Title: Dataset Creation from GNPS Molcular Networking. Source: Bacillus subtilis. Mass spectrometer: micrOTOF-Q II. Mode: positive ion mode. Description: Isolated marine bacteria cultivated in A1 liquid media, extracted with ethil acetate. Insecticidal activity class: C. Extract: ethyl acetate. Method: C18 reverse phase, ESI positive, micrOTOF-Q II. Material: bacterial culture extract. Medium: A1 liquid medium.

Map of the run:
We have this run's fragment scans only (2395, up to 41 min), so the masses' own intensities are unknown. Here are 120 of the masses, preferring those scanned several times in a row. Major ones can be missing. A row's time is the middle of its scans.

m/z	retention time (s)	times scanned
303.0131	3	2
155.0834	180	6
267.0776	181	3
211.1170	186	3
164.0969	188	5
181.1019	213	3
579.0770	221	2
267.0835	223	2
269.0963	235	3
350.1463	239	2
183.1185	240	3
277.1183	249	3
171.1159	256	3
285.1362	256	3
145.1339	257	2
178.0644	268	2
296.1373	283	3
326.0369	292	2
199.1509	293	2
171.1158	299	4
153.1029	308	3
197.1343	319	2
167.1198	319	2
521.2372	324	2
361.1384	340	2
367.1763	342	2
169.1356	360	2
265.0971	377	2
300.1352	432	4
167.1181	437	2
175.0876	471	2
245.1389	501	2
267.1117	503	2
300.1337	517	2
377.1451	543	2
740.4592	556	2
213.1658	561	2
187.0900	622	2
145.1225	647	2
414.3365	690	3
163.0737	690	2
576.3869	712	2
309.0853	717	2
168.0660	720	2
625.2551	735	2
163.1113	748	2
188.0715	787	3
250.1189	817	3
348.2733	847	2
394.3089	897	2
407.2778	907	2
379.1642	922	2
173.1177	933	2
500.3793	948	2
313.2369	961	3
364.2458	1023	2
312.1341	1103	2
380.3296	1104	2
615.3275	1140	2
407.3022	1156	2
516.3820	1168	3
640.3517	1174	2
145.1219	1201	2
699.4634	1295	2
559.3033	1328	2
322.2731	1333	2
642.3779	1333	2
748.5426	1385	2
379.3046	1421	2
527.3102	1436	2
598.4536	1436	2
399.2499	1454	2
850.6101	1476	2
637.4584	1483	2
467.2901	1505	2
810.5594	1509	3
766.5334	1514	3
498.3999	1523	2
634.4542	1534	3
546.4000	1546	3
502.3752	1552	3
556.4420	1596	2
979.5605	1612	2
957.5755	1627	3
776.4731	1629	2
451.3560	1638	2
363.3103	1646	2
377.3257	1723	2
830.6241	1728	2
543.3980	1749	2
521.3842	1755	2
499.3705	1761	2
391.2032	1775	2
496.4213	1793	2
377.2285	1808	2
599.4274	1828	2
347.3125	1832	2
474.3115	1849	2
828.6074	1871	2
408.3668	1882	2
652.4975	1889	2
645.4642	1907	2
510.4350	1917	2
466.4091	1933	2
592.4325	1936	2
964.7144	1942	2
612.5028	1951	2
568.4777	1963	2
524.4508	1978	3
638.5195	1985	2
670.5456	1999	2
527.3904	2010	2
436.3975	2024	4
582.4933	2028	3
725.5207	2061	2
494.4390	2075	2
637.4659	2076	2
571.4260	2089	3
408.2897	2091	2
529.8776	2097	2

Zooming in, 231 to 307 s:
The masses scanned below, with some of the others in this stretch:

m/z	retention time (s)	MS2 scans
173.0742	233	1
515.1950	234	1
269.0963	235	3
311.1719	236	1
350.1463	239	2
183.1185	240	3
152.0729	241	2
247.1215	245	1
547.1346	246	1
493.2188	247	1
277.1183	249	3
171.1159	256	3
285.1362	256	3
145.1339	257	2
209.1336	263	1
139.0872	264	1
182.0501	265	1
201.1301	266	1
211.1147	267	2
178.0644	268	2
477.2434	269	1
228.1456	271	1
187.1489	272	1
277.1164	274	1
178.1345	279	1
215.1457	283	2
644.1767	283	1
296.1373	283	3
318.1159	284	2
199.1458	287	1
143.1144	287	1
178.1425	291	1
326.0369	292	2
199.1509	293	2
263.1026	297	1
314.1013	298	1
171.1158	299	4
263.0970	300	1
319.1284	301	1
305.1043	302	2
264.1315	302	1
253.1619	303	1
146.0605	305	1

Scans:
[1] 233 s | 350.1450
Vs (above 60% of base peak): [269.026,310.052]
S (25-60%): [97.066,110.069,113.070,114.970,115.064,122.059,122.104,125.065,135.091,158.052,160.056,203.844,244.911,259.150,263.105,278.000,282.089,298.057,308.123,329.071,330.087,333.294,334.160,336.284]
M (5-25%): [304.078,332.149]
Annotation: By mass alone: 97.066 C6H9O+. Formula: undetermined. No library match.

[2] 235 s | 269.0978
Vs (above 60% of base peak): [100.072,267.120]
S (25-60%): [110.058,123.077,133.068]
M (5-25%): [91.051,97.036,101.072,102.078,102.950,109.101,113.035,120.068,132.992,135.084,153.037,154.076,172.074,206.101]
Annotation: By mass alone: 109.101 C8H13+, 101.072 C4H9N2O+. Formula: undetermined. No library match.

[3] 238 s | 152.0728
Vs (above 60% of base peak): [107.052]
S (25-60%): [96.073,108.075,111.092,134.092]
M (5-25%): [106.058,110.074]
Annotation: Neutral losses: CH3NO to 107.052. Formula: undetermined. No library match.

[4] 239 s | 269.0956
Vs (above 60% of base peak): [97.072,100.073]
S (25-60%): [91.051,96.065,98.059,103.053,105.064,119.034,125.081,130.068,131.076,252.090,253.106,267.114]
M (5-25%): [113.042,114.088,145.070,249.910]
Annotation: Tentative composition C12H17N2O3S+.

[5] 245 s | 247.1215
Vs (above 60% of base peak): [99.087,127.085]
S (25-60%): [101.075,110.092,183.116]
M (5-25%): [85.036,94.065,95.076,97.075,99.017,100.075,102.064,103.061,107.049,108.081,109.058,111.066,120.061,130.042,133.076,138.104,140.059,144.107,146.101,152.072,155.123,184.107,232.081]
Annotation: By mass alone: 108.081 C7H10N+, 102.064 C3H8N3O+, 99.017 C3H3N2O2+. Formula: undetermined. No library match.

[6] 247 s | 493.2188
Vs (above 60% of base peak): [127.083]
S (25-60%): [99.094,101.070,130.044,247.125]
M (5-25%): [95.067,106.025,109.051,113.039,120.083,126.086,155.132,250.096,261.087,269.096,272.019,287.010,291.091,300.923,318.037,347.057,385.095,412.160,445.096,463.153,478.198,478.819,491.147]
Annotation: By mass alone: 113.039 C9H5+, 101.070 C4H9N2O+. Formula: undetermined. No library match.

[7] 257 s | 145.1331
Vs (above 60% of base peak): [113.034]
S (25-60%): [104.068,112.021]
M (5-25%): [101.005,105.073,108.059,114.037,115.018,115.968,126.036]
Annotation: Tentative composition C7H17N2O+. Much of the strong signal is not assigned to this ion.

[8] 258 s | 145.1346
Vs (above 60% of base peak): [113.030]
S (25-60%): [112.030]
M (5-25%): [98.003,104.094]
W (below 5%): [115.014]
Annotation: Tentative composition C7H17N2O+. Much of the strong signal is not assigned to this ion.

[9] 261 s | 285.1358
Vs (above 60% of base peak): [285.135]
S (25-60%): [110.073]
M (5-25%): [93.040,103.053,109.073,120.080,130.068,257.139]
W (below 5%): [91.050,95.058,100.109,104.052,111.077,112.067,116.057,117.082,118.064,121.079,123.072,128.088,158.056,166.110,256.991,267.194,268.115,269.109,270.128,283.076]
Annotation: Tentative composition C15H17N4O2+. Likely class: Carboxylic acids and derivatives.
Peaks: 91.050: C2H7N2O2+; 103.053: C8H7+; 120.080: C8H10N+; 257.139: C14H17N4O+ (CO lost); 285.135: C15H17N4O2+ (precursor)

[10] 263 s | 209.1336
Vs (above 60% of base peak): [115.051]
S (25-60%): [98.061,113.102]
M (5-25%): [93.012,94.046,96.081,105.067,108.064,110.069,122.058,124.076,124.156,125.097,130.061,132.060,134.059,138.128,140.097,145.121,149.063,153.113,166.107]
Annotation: Formula: undetermined. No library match.

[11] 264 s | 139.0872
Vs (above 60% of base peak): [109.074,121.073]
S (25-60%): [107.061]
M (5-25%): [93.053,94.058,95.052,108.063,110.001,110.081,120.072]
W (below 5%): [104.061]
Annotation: Tentative composition C7H11N2O+. A better scan would help confirm this.

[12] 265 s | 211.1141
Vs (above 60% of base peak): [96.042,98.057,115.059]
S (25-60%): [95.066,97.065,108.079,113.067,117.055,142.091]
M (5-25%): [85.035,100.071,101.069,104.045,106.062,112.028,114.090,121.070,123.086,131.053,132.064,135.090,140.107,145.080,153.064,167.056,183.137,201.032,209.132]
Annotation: By mass alone: 101.069 C4H9N2O+. Formula: undetermined. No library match.

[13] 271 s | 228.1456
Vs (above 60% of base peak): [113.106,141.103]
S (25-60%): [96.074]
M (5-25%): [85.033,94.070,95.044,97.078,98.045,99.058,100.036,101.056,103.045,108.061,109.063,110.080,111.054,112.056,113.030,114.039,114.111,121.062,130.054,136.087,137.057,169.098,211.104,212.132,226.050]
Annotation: Tentative composition C9H18N5O2+. The call may need more than this one scan.
Ranked candidates for C9H17N5O2 [M+H]+: CC1NC(=O)C(CCCNC(=N)N)NC1=O (in silico): 0.10; none of these: 0.90
Peaks: 111.054: C5H7N2O+; 113.106: C6H13N2+; 136.087: C7H10N3+ (C2H8N2O2 lost); 141.103: C7H13N2O+ (C2H5N3O lost)

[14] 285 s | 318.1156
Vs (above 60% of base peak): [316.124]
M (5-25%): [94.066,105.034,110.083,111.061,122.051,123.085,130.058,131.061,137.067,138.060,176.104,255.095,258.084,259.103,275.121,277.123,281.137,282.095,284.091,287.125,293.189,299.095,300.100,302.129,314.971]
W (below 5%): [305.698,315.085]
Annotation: Composition C12H17N5NaO4+; not identified further. This ion alone may not settle the call.

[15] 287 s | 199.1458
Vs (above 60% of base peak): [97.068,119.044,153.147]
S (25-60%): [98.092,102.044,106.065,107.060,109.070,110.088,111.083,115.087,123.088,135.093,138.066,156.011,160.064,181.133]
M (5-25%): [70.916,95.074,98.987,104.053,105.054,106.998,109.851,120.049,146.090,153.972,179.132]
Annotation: Neutral losses: H2O to 181.133. By mass alone: 115.087 C5H11N2O+. Formula: undetermined. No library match.

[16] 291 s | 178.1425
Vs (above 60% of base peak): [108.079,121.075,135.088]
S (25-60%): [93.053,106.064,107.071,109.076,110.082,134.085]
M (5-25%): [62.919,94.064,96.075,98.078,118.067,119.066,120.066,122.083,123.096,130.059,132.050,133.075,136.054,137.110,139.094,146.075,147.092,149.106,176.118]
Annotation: By mass alone: 93.053 C3H9O3+. Formula: undetermined. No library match.

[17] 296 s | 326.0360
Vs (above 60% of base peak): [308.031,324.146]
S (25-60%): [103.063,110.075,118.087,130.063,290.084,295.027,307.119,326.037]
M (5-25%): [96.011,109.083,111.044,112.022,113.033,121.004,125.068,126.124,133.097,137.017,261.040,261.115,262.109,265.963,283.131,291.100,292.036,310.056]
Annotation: By mass alone: 118.087 C5H12NO2+. Formula: undetermined. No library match.

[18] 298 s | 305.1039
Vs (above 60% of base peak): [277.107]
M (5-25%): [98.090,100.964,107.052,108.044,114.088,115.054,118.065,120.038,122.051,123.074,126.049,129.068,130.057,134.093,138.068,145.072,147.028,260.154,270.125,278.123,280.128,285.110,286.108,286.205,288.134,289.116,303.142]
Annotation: Neutral losses: CO to 277.107. By mass alone: 118.065 C8H8N+, 115.054 C9H7+. Formula: undetermined. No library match.

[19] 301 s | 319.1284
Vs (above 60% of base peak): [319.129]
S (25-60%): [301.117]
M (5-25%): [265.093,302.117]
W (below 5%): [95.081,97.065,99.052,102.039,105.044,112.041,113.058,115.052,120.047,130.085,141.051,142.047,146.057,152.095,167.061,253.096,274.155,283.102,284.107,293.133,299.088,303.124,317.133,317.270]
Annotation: Neutral losses: H2O to 301.117. Formula candidates: C14H20N2NaO5+, score 0.12. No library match.

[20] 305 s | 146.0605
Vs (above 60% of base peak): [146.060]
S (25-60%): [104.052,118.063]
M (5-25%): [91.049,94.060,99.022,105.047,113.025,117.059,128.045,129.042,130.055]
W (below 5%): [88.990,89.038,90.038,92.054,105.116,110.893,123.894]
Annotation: Composition C9H8NO+; not identified further. A better scan would help confirm this.

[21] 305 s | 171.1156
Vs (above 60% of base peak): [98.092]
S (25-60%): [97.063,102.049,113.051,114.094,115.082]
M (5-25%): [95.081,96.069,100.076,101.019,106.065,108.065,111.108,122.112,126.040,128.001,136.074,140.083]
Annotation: Formula: undetermined. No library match.

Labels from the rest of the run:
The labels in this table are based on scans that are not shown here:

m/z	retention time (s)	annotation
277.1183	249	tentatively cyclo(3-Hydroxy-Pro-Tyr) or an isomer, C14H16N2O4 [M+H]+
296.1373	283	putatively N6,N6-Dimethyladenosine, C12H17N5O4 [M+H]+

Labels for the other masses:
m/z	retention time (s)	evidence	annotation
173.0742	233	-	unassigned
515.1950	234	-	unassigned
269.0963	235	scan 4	tentatively C12H17N2O3S+
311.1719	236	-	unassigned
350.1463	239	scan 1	unassigned
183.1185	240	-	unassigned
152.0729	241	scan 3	unassigned
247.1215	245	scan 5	unassigned
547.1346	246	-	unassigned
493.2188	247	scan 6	unassigned
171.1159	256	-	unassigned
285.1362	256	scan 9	tentatively C15H17N4O2+
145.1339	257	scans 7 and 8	tentatively C7H17N2O+ (the spectrum may be mixed)
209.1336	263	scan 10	unassigned
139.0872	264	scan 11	tentatively C7H11N2O+
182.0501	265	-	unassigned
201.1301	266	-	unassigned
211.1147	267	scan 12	unassigned
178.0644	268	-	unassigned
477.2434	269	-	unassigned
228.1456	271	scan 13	tentatively C9H18N5O2+
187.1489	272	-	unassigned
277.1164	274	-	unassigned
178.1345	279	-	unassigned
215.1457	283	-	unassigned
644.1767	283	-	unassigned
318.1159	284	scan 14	probably C12H17N5NaO4+
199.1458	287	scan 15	unassigned
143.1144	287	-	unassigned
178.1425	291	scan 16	unassigned
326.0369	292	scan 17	unassigned
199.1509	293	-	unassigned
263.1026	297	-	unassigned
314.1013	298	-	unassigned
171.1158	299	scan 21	unassigned
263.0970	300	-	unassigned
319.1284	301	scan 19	unassigned
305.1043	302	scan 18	unassigned
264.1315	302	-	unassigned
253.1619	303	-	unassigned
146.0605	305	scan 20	probably C9H8NO+